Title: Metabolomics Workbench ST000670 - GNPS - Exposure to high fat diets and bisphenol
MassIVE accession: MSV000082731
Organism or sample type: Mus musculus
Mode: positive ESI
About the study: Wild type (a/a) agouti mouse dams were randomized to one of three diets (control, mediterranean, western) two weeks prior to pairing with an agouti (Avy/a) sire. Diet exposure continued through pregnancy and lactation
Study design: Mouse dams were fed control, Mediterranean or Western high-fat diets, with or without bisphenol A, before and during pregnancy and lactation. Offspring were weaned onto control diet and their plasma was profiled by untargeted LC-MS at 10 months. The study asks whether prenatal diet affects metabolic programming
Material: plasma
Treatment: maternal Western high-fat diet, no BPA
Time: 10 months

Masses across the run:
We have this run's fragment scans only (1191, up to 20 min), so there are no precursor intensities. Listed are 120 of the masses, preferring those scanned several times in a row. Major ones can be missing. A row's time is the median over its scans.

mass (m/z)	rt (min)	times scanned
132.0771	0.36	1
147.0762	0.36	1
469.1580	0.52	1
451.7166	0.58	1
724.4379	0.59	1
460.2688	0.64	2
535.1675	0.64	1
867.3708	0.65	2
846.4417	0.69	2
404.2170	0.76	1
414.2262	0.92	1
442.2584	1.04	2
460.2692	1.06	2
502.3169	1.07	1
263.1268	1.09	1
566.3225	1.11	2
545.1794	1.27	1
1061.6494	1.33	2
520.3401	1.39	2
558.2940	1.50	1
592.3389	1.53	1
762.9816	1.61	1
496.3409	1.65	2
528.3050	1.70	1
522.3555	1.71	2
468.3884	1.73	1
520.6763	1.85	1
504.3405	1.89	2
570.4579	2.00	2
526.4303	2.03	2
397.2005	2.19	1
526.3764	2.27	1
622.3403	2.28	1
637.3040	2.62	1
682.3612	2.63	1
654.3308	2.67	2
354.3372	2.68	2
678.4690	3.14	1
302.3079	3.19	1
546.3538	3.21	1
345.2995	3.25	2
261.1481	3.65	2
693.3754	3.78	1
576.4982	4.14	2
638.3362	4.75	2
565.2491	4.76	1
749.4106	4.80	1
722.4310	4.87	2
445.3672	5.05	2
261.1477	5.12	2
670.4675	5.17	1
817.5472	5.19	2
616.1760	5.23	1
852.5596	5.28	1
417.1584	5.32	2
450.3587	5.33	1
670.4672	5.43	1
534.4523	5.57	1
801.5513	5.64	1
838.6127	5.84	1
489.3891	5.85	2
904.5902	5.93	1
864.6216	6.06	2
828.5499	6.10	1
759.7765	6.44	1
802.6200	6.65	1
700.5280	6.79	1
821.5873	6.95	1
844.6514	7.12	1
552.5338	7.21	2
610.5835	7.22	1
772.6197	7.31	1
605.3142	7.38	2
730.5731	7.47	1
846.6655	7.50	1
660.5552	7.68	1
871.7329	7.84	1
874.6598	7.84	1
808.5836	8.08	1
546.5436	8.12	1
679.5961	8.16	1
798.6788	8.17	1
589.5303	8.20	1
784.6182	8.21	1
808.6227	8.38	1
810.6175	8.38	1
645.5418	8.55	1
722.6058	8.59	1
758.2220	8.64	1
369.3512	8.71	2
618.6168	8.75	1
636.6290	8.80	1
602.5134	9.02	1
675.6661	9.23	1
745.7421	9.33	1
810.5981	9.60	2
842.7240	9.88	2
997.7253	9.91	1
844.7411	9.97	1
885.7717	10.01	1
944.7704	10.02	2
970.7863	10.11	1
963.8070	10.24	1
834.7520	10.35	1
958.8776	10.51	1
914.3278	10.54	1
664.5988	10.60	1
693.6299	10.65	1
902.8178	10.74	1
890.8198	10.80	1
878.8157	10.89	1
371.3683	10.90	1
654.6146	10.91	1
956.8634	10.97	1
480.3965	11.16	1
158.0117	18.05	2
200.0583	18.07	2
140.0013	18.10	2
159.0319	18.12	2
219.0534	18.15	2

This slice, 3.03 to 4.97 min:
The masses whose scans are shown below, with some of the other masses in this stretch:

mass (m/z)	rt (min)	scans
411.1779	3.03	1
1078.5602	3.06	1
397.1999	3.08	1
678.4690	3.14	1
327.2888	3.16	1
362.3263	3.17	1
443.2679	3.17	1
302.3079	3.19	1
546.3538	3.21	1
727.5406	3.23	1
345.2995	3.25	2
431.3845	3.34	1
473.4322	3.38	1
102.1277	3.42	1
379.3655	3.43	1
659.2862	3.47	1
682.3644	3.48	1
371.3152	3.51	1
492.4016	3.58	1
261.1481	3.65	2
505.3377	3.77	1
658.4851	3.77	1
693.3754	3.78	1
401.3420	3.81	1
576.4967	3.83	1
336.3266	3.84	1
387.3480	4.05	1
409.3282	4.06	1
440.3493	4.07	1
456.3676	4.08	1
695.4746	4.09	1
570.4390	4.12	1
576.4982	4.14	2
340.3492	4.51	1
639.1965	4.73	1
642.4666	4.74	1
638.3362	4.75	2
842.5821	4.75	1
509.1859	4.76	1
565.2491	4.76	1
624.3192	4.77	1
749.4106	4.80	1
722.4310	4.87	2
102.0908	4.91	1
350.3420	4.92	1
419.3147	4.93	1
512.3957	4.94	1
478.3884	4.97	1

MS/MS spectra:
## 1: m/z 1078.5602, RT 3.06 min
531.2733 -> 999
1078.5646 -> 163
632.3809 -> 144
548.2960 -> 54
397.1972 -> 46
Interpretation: Best ion formula, uncertain: C66H80NO12+. Another ion of the same compound would help confirm this. Much of the strong signal is not assigned to this ion.

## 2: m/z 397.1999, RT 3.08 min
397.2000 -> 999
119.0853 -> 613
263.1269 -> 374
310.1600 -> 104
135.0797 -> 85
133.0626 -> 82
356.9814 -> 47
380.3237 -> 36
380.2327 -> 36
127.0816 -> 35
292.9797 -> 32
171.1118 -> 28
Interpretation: Best ion formula, uncertain: C24H29O5+. This spectrum alone may not be enough to confirm it.
Peak formulas, by exact mass:
119.0853 C9H11+
135.0797 C9H11O+
263.1269 C15H19O4+
397.2000 precursor

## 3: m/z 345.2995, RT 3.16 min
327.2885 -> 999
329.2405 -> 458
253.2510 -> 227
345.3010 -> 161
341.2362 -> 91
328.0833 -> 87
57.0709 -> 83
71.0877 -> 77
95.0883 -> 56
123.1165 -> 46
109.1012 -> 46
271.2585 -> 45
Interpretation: Tentatively the lipid MG 17:0 (C20H40O4, [M+H]+).
Peak formulas, by exact mass:
57.0709 C4H9+
109.1012 C8H13+
123.1165 C9H15+
253.2510 C17H33O+ (loss of C3H8O3)
327.2885 C20H39O3+ (loss of H2O)
345.3010 precursor

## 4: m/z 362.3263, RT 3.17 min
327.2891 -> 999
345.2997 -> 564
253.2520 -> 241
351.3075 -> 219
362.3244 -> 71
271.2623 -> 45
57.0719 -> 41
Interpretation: Appears at about the same time as scan 3, and the two masses fit one molecule, C20H40O4, as [M+H]+ there and [M+NH4]+ here. Probably MG 17:0, C20H40O4, as [M+NH4]+.
Peak formulas, by exact mass:
253.2520 C17H33O+
271.2623 C17H35O2+ (loss of C3H9NO2)
327.2891 C20H39O3+ (loss of H2O + NH3)
345.2997 C20H41O4+ (loss of NH3)
362.3244 precursor

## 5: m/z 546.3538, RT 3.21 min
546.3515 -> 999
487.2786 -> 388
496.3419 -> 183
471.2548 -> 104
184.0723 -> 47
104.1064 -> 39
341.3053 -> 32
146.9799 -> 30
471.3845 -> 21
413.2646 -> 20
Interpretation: Tentative: LPC 18:0 (C26H54NO7P, [M+Na]+).
Peak formulas, by exact mass:
104.1064 C5H14NO+
341.3053 C21H41O3+
487.2786 C23H45NaO7P+ (loss of C3H9N)
546.3515 precursor

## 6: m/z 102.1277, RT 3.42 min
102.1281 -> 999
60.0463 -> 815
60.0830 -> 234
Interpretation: Best ion formula, uncertain: C6H16N+.

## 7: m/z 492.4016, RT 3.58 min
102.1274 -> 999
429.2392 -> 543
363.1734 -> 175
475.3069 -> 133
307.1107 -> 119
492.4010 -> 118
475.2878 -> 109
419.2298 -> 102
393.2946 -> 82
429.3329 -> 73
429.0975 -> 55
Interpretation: Best ion formula, uncertain: C30H54NO4+. This scan alone may not settle the call.

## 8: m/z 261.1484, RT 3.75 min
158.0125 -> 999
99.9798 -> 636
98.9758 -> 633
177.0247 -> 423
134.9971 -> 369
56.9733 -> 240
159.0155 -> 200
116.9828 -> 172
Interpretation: Ion formula C16H21O3+; adduct and structure open. Another ion of the same compound would help confirm this.

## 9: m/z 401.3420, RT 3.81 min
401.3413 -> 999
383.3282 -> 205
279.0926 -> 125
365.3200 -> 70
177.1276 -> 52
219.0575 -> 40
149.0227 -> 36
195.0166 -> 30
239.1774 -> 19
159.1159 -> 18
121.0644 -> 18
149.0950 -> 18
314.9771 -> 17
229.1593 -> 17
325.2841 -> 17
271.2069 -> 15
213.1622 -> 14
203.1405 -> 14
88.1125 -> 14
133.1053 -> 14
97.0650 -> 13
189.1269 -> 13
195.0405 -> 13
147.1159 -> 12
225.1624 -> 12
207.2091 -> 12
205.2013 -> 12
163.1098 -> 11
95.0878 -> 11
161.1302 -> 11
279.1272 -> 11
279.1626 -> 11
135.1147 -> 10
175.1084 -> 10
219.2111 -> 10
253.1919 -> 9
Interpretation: Ion formula C27H45O2+; adduct and structure open.
Peak formulas, by exact mass:
97.0650 C6H9O+
121.0644 C8H9O+
147.1159 C11H15+
149.0950 C10H13O+
159.1159 C12H15+
177.1276 C12H17O+
189.1269 C13H17O+
207.2091 C15H27+
213.1622 C16H21+
219.2111 C16H27+
229.1593 C16H21O+
271.2069 C19H27O+
365.3200 C27H41+ (loss of 2 H2O)
383.3282 C27H43O+ (loss of H2O)
401.3413 precursor
Candidates, with the chance of each:
alfacalcidol, C=C1C(=CC=C2CCCC3(C)C2CCC3C(C)CCCC(C)C)CC(O)CC1O as [M+H]+ 0.27
7alpha,25-dihydroxycholesterol, CC(CCCC(C)(C)O)C1CCC2C3C(O)C=C4CC(O)CCC4(C)C3CCC12C as [M+H-H2O]+ 0.10
7alpha-Hydroxy-4-cholesten-3-one, CC(C)CCCC(C)C1CCC2C3C(O)C=C4CC(=O)CCC4(C)C3CCC12C as [M+H]+ 0.08
none of these 0.55

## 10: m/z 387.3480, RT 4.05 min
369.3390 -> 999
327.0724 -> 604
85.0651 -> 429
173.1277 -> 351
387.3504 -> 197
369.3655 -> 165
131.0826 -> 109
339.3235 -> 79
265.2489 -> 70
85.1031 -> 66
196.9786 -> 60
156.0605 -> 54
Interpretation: C23H47O4+; most likely C23H46O4 as [M+H]+. No structure assigned.

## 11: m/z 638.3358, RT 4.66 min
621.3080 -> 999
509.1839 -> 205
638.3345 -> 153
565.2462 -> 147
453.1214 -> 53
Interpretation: Best ion formula, uncertain: C33H54NO7P2+.
Peak formulas, by exact mass:
453.1214 C21H27O7P2+
509.1839 C25H35O7P2+
565.2462 C29H43O7P2+ (loss of C4H11N)
621.3080 C33H51O7P2+ (loss of NH3)
638.3345 precursor
Candidates for C33H50O7P2 [M+NH4]+, with the chance of each:
CC(C)(C)c1ccc(OP2OCC3(CO2)COP(=O)(Oc2ccc(C(C)(C)C)cc2C(C)(C)C)OC3)c(C(C)(C)C)c1 0.39
none of these 0.61

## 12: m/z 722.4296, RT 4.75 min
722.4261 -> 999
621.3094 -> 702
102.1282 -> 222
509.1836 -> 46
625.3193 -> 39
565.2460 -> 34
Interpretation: By mass alone: 102.1282 C6H16N+. Tentative formulas, best first: C35H64NO14+ 0.14. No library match.

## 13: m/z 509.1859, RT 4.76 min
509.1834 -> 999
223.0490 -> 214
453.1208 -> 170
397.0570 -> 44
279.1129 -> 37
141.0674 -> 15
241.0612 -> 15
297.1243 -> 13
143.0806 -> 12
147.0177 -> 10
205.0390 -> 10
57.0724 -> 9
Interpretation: Reads as metal adduct ion.

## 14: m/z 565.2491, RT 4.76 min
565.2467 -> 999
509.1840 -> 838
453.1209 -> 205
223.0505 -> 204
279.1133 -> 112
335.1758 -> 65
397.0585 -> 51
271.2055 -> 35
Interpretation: Best ion formula, uncertain: C29H43O7P2+.
Peak formulas, by exact mass:
271.2055 C19H27O+
397.0585 C17H19O7P2+
453.1209 C21H27O7P2+
509.1840 C25H35O7P2+ (loss of C4H8)
565.2467 precursor

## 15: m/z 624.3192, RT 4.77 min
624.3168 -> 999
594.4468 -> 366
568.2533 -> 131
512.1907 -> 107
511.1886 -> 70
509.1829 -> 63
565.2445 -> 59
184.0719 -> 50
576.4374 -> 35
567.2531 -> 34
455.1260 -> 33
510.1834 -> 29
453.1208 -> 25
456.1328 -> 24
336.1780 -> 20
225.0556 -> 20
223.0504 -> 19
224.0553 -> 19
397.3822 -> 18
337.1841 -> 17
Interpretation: Precursor loses C4H8 to 568.2533, C3H9N to 565.2445. No confident formula. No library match.

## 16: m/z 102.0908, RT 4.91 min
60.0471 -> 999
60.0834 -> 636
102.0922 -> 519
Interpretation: Best ion formula, uncertain: C5H12NO+.

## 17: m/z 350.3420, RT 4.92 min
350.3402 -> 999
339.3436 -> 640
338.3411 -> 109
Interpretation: Best ion formula, uncertain: C23H44NO+. This spectrum alone may not be enough to confirm it.

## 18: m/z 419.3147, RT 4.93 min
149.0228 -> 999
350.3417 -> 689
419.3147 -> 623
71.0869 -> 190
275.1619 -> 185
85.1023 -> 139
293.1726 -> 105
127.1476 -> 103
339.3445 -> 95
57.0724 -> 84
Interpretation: Tentatively Diisononyl phthalate, CC(C)CCCCCCOC(=O)c1ccccc1C(=O)OCCCCCCC(C)C or a related isomer (C26H42O4, [M+H]+). Likely class: Benzene and substituted derivatives. This scan alone may not settle the call.
Peak formulas, by exact mass:
127.1476 C9H19+
149.0228 C8H5O3+
275.1619 C17H23O3+
293.1726 C17H25O4+
419.3147 precursor
Candidates for C26H42O4 [M+H]+, with the chance of each:
Diisononyl phthalate, CC(C)CCCCCCOC(=O)c1ccccc1C(=O)OCCCCCCC(C)C 0.34
Dinonyl phthalate, CCCCCCCCCOC(=O)c1ccccc1C(=O)OCCCCCCCCC 0.10
Bis(3,5,5-trimethylhexyl) phthalate, CC(CCOC(=O)c1ccccc1C(=O)OCCC(C)CC(C)(C)C)CC(C)(C)C 0.04
Di(2,6-dimethyl-4-heptyl) phthalate, CC(C)CC(CC(C)C)OC(=O)c1ccccc1C(=O)OC(CC(C)C)CC(C)C 0.03
bis(4,6-dimethylheptyl) benzene-1,2-dicarboxylate, CC(C)CC(C)CCCOC(=O)c1ccccc1C(=O)OCCCC(C)CC(C)C 0.03
none of these 0.46

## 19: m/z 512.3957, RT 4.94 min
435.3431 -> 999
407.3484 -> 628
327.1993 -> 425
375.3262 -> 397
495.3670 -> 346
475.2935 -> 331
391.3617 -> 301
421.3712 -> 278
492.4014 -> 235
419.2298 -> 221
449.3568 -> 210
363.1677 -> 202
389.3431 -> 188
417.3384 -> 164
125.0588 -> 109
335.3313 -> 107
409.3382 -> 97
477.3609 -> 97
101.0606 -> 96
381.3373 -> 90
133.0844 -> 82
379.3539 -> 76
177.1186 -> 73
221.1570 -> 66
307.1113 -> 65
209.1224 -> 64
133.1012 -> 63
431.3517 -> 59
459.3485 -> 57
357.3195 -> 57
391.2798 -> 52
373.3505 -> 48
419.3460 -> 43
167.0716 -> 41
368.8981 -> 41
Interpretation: Precursor loses NH3 to 495.3670. By mass alone: 133.1012 C10H13+, 101.0606 C5H9O2+. No confident formula. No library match.

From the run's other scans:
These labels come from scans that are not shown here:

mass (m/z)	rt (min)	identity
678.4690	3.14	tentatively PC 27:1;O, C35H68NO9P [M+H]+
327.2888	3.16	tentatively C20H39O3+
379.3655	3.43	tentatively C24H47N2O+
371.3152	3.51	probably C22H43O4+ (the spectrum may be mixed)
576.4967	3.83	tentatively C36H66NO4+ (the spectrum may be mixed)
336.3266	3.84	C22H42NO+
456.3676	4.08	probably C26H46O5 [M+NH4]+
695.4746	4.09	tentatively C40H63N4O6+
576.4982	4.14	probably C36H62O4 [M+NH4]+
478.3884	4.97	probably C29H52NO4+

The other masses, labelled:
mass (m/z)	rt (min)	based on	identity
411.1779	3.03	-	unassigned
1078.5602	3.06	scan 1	tentatively C66H80NO12+ (the spectrum may be mixed)
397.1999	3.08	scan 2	tentatively C24H29O5+
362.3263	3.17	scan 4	likely MG 17:0, C20H40O4 [M+NH4]+
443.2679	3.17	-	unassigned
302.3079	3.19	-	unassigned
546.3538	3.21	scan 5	tentatively LPC 18:0 or an isomer, C26H54NO7P [M+Na]+
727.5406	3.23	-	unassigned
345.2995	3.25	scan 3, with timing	probably [M+H]+ of the molecule that gives 362.3263 (likely MG 17:0)
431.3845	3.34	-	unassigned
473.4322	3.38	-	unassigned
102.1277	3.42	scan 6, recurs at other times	tentatively C6H16N+ (perhaps background, or a peak's tail)
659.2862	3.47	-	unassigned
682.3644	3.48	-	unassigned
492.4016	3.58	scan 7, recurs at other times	tentatively C30H54NO4+ (perhaps background, or a peak's tail)
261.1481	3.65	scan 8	probably C16H21O3+
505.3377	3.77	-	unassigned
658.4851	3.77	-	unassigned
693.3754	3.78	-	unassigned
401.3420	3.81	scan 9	C27H45O2+
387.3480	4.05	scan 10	probably C23H46O4 [M+H]+
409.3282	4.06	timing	probably [M+Na]+ of the molecule that gives 387.3480 (C23H46O4)
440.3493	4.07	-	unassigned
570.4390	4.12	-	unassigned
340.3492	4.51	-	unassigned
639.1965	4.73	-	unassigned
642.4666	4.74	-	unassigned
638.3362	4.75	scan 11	tentatively C33H54NO7P2+
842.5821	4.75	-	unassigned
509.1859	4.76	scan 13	probably a metal adduct ion
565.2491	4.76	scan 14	tentatively C29H43O7P2+
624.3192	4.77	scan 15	unassigned
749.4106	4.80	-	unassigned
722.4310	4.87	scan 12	unassigned
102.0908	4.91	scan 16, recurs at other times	tentatively C5H12NO+ (perhaps background, or a peak's tail)
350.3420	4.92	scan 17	tentatively C23H44NO+
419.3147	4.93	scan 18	tentatively Diisononyl phthalate or an isomer, C26H42O4 [M+H]+, usually a lab contaminant
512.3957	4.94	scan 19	unassigned

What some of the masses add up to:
- At 3.17 min, 2 masses probably come from one molecule, likely MG 17:0 (C20H40O4): 362.3263 [M+NH4]+ and 345.2995 [M+H]+.
- At 4.05 min, 2 masses probably come from one molecule, C23H46O4: 387.3480 [M+H]+ and 409.3282 [M+Na]+.